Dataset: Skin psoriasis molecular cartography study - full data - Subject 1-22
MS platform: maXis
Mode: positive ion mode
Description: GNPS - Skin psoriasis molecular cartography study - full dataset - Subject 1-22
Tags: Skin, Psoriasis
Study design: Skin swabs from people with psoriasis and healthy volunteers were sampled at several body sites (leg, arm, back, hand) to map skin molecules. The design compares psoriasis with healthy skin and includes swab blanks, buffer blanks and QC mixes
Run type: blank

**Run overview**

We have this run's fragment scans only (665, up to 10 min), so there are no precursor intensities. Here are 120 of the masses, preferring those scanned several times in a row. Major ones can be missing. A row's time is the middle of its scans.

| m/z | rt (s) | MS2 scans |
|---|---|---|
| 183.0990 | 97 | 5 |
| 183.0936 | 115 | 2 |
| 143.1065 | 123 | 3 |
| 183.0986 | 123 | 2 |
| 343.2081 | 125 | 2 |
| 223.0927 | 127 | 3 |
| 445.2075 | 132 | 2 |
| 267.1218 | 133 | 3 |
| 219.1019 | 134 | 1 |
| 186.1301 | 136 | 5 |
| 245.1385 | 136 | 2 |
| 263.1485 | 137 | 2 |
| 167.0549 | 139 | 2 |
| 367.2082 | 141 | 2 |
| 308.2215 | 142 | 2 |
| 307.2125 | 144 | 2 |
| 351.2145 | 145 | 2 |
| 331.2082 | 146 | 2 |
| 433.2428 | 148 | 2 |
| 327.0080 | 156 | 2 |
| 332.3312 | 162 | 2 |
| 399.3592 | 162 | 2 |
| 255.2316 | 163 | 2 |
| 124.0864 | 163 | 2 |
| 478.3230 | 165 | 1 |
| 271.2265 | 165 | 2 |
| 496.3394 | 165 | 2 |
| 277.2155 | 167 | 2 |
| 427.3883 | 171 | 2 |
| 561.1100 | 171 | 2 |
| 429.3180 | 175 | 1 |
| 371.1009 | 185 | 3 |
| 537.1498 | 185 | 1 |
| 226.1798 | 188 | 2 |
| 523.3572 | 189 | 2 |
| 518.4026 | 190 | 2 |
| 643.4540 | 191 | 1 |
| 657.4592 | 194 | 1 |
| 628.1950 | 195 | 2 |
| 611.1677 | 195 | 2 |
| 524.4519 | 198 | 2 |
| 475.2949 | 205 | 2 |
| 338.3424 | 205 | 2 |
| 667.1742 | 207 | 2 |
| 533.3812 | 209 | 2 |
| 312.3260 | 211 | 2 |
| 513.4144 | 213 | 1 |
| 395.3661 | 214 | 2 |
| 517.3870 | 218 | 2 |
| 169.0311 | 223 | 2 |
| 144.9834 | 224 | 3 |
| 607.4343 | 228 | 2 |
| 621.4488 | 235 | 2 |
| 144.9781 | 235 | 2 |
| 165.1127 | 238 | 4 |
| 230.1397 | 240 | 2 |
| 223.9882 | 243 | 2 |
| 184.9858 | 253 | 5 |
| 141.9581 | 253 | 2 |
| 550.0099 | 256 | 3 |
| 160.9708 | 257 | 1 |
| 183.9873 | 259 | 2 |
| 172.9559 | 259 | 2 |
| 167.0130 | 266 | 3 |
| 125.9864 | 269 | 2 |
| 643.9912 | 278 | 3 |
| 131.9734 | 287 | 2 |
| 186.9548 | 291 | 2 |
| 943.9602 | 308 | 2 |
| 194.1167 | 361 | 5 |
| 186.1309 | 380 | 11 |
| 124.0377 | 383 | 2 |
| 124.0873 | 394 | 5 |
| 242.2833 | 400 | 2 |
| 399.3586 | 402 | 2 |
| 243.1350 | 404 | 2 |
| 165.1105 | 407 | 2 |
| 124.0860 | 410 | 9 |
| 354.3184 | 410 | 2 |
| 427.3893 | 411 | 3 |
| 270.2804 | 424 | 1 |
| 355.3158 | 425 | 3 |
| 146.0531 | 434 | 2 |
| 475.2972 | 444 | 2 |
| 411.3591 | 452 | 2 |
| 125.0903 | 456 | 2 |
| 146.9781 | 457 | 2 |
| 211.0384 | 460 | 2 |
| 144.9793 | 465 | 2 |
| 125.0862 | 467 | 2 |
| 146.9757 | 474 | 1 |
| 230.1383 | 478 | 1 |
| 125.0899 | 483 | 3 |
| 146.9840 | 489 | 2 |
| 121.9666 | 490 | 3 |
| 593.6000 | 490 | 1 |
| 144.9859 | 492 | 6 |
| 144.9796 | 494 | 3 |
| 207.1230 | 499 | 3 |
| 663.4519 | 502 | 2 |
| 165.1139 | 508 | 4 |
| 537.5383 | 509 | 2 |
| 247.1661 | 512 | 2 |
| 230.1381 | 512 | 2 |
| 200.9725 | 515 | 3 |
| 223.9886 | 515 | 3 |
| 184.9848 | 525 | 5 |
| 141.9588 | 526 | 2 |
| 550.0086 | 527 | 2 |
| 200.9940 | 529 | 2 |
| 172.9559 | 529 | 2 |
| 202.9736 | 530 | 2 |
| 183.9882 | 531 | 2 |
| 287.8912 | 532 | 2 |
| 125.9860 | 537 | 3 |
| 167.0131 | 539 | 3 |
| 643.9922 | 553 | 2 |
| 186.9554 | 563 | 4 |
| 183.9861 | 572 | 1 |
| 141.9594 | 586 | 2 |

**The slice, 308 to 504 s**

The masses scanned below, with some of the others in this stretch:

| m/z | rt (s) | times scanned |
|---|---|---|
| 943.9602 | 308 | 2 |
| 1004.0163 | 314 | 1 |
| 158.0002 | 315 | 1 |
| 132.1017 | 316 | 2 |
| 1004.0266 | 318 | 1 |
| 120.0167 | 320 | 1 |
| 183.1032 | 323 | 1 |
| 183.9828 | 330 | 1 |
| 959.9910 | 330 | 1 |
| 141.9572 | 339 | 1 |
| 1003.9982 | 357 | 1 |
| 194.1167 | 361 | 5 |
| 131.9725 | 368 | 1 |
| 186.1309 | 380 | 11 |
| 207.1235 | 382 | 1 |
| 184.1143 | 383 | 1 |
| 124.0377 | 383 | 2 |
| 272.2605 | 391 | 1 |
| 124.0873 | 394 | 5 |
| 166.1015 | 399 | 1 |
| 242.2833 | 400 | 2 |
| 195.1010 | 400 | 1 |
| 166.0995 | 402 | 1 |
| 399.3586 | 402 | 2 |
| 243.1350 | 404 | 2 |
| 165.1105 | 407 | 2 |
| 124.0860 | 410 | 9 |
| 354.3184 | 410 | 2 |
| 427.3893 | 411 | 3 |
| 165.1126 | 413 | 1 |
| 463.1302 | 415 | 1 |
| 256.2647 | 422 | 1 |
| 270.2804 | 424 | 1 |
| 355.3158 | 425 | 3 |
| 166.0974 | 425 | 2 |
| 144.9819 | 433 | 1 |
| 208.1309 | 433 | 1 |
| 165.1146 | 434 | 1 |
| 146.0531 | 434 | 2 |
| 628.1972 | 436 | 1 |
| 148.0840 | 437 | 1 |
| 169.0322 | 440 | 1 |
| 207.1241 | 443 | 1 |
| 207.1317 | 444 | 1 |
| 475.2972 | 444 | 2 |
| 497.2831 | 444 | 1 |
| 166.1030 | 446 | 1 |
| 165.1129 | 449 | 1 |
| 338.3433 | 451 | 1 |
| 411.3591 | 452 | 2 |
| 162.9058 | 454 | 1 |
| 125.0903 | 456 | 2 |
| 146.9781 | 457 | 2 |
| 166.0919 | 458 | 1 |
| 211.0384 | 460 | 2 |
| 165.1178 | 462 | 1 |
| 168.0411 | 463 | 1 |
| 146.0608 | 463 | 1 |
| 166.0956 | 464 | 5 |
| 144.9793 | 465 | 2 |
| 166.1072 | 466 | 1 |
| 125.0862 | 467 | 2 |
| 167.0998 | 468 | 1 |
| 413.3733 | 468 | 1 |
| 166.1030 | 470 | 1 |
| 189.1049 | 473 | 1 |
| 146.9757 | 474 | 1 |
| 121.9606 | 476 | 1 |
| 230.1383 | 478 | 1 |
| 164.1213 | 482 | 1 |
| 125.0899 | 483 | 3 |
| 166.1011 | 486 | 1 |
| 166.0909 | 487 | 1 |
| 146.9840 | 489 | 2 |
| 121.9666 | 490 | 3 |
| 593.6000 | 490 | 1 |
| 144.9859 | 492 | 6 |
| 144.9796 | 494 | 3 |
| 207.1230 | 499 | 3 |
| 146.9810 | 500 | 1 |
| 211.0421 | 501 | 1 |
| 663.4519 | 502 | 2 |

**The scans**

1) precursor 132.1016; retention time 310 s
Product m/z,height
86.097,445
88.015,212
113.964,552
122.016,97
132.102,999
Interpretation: Ion C6H14NO2+, likely [M+H]+ of C6H13NO2; structure open.

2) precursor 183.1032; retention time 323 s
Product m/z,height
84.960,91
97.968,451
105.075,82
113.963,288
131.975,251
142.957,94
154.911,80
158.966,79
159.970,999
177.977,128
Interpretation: Likely inorganic or metal-containing ion.

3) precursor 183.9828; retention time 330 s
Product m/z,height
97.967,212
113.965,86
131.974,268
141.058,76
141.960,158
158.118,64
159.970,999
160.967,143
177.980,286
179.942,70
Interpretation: Likely inorganic or metal-containing ion.

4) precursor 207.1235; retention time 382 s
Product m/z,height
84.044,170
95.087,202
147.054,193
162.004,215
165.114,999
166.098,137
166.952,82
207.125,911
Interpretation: Ion C10H15N4O+, likely [M+H]+ of C10H14N4O; structure open.

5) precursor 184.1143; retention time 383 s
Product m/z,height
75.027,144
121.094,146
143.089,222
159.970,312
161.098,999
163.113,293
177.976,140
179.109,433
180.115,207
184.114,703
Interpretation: Unknown.

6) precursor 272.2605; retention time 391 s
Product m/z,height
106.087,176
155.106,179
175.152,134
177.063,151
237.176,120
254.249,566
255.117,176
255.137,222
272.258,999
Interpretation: Ion formula probably C16H34NO2+. A better scan would help confirm this.

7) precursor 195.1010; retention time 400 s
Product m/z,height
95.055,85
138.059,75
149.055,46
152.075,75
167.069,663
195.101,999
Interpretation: Ion C11H15O3+, likely [M+H]+ of C11H14O3; structure open.
Fragment ions:
195.101 = precursor
167.069 = C9H11O3+
Chance of each structure for C11H14O3 [M+H]+:
ethyl 3-oxotricyclo[3.3.0.02,8]octane-1-carboxylate, CCOC(=O)C12C3CCC1C2C(=O)C3: 0.14
ethyl 3-(7-oxabicyclo[2.2.1]heptan-2-yl)prop-2-ynoate, CCOC(=O)C#CC1CC2CCC1O2: 0.06
3,5-dimethoxy-2-prop-2-enylphenol, C=CCc1c(O)cc(OC)cc1OC: 0.04
other: 0.76

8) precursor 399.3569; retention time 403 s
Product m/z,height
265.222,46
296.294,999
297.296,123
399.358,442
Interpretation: [M+H]+ of C23H46N2O3; probably pendecamaine, CCCCCCCCCCCCCCCC(=O)NCCC[N+](C)(C)CC(=O)[O-] or a near isomer.
Fragment ions:
399.358 = precursor
296.294 = C19H38NO+

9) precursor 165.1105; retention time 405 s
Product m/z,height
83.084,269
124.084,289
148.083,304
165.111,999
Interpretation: Ion C6H14N4Na+, likely [M+Na]+ of C6H14N4; structure open.
Fragment ions:
165.111 = precursor
148.083 = C6H11N3Na+
124.084 = C4H11N3Na+

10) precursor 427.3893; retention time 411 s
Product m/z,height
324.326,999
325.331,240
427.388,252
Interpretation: Tentatively carboxymethyl-dimethyl-[3-(octadecanoylamino)propyl]azanium, CCCCCCCCCCCCCCCCCC(=O)NCCC[N+](C)(C)CC(=O)[O-] or a related isomer (C25H50N2O3, [M+H]+). A better scan would help confirm this.
Fragment ions:
427.388 = precursor
324.326 = C21H42NO+

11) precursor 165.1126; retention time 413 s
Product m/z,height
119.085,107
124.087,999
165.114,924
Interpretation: Ion formula probably C8H13N4+. A better scan would help confirm this.
Fragment ions:
165.114 = precursor
124.087 = C6H10N3+

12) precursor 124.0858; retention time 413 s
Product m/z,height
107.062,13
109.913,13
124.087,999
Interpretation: Ion formula probably C6H10N3+. A better scan would help confirm this.

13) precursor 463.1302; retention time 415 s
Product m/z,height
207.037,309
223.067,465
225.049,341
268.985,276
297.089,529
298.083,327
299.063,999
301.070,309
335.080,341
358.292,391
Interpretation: Ion formula probably C23H22F3N2O3S+. A better scan would help confirm this.
Fragment ions:
298.083 = C18H11F3N+

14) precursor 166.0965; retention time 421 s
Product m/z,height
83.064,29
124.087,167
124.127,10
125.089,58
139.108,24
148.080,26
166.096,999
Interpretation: Ion C8H12N3O+, likely [M+H]+ of C8H11N3O; structure open. A better scan would help confirm this.
Fragment ions:
166.096 = precursor
124.087 = C6H10N3+

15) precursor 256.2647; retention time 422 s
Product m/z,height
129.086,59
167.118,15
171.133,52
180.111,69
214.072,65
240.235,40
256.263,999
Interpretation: Ion formula probably C16H34NO+. A better scan would help confirm this.

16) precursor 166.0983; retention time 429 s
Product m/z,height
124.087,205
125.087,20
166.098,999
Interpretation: Ion C8H12N3O+, likely [M+H]+ of C8H11N3O; structure open. Likely class: Organonitrogen compounds.
Fragment ions:
166.098 = precursor
124.087 = C6H10N3+
Chance of each structure for C8H11N3O [M+H]+:
N-(4,6-dimethylpyrimidin-2-yl)acetamide, CC(=O)Nc1nc(C)cc(C)n1: 0.05
N-(2,5-dimethylpyrimidin-4-yl)acetamide, CC(=O)Nc1nc(C)ncc1C (in silico): 0.05
other: 0.90

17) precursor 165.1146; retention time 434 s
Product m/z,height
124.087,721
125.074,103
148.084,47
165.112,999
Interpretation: Ion formula C8H13N4+; adduct and structure open.
Fragment ions:
165.112 = precursor
124.087 = C6H10N3+

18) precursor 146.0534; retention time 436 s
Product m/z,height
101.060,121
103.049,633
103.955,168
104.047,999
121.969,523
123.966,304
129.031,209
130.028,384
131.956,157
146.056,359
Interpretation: Mass differences fit HNCO to 103.049. By mass alone: 103.049 C3H7N2O2+.

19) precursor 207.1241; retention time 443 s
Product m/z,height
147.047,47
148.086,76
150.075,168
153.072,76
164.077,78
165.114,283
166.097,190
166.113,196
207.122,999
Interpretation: Ion formula probably C10H15N4O+.

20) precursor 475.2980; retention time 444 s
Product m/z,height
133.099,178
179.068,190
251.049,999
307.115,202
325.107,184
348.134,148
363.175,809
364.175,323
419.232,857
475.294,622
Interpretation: Ion C28H44O4P+, likely [M+H]+ of C28H43O4P; structure open.

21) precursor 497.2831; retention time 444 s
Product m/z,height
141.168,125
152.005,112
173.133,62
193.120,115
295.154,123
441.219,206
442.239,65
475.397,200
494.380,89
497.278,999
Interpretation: Mass differences fit C4H8 to 441.219. By mass alone: 173.133 C13H17+.

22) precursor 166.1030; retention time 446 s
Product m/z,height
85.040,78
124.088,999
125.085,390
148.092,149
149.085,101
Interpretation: Mass differences fit H2O to 148.092.

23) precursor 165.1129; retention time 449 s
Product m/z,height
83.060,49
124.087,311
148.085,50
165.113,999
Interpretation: Ion formula C8H13N4+; adduct and structure open. This ion alone may not settle the call.
Fragment ions:
165.113 = precursor
124.087 = C6H10N3+
83.060 = C4H7N2+

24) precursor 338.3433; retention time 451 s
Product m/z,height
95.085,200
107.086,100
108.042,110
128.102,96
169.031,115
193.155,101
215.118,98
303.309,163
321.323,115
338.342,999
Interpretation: Ion formula probably C22H44NO+. The call may need more than this one scan.

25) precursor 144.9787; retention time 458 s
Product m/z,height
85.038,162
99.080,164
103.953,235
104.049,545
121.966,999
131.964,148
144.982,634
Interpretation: Likely inorganic or metal-containing ion.

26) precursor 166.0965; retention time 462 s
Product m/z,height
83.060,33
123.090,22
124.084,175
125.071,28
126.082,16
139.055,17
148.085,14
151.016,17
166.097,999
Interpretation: Mass differences fit HNCO to 123.090. By mass alone: 83.060 C4H7N2+.

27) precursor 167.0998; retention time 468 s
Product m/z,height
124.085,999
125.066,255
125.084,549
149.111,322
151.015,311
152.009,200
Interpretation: Ion formula probably C8H12N3O+. The selected precursor is its M+1 isotope peak.

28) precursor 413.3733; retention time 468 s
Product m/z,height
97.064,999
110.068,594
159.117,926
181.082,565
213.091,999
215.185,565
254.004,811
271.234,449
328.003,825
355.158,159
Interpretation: By mass alone: 159.117 C12H15+. Tentative formulas, best first: C24H49N2O3+ 0.28.

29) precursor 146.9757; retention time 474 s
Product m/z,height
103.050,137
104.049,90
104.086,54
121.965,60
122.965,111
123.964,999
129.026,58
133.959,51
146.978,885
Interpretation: Likely inorganic or metal-containing ion.

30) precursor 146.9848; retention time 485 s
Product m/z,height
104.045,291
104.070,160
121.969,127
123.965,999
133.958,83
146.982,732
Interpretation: Likely inorganic or metal-containing ion.

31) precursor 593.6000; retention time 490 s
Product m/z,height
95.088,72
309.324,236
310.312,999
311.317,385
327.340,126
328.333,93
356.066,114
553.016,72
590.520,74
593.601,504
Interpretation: Ion formula probably C38H77N2O2+. The call may need more than this one scan.
Fragment ions:
593.601 = precursor
310.312 = C20H40NO+
309.324 = C20H41N2+
Chance of each structure for C38H76N2O2 [M+H]+:
CCCCCCCCCCCCCCCCCC(=O)NCCNC(=O)CCCCCCCCCCCCCCCCC: 0.39
other: 0.61

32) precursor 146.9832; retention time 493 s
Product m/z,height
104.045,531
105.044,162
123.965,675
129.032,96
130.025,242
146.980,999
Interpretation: Likely inorganic or metal-containing ion. A better scan would help confirm this.

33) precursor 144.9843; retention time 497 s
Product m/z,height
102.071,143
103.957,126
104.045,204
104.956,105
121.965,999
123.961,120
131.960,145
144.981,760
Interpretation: Likely inorganic or metal-containing ion. A better scan would help confirm this.

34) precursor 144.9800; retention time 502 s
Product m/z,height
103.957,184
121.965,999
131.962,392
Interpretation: Likely inorganic or metal-containing ion.

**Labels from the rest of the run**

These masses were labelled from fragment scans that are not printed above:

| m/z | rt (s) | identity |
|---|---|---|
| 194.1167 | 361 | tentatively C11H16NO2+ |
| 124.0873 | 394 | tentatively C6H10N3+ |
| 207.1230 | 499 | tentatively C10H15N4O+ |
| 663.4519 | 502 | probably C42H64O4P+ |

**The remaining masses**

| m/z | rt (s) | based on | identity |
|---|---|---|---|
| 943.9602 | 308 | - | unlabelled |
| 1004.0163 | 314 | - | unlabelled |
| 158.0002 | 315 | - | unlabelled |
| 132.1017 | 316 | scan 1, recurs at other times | probably C6H13NO2 [M+H]+ (perhaps background, or a peak's tail) |
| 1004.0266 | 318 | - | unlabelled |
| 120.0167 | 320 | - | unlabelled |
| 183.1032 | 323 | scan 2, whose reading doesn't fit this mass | unlabelled |
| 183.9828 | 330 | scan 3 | probably an inorganic or metal-containing ion |
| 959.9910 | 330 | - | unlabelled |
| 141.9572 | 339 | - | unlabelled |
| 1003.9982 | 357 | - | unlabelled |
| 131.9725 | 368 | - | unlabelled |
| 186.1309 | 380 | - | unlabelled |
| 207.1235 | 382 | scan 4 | probably C10H14N4O [M+H]+ |
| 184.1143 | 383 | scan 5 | unlabelled |
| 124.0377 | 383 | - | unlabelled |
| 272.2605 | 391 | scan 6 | tentatively C16H34NO2+ |
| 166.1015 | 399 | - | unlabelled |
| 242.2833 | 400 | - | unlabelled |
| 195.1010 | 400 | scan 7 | probably C11H14O3 [M+H]+ |
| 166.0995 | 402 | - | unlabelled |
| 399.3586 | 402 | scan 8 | likely pendecamaine or an isomer, C23H46N2O3 [M+H]+, usually a lab contaminant |
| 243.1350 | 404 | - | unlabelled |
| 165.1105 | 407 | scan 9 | probably C6H14N4 [M+Na]+ |
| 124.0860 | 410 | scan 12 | tentatively C6H10N3+ |
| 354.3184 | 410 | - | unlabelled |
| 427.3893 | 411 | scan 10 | tentatively carboxymethyl-dimethyl-[3-(octadecanoylamino)propyl]azanium or an isomer, C25H50N2O3 [M+H]+, usually a lab contaminant |
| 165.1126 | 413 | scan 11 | tentatively C8H13N4+ |
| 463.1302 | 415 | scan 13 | tentatively C23H22F3N2O3S+ |
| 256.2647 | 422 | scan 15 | tentatively C16H34NO+ |
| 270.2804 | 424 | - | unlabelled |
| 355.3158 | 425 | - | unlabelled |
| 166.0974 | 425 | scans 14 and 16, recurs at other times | probably C8H11N3O [M+H]+ (perhaps background, or a peak's tail) |
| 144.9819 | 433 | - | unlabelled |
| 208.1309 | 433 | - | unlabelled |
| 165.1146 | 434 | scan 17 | C8H13N4+ |
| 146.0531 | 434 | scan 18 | unlabelled |
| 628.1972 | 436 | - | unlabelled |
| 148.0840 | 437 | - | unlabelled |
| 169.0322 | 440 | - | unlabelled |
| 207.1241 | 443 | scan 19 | tentatively C10H15N4O+ |
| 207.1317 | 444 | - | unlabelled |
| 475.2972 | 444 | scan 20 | probably C28H43O4P [M+H]+ |
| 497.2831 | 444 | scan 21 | unlabelled |
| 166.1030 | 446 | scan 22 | unlabelled |
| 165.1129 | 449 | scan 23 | probably C8H13N4+ |
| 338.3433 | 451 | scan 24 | tentatively C22H44NO+ |
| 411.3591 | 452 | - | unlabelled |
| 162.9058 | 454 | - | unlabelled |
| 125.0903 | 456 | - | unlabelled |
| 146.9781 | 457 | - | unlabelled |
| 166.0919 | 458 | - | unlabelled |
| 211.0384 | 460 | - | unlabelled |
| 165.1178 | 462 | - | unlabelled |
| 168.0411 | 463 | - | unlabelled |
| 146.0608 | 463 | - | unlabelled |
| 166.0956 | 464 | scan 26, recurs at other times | unlabelled (perhaps background, or a peak's tail) |
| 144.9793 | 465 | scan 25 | probably an inorganic or metal-containing ion |
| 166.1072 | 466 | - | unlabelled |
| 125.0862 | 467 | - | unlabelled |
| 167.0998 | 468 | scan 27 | perhaps an isotope peak of C8H12N3O+ |
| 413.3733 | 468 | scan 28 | unlabelled |
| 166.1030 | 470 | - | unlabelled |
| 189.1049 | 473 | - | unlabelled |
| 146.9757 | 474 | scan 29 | probably an inorganic or metal-containing ion |
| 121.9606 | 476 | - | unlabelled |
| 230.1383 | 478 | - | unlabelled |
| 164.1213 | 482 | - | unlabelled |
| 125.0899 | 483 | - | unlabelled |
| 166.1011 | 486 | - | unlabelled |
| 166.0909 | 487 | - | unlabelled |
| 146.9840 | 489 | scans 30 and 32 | probably an inorganic or metal-containing ion |
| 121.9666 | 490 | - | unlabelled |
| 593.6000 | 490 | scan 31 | tentatively C38H77N2O2+ |
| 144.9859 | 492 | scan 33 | probably an inorganic or metal-containing ion |
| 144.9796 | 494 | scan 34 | probably an inorganic or metal-containing ion |
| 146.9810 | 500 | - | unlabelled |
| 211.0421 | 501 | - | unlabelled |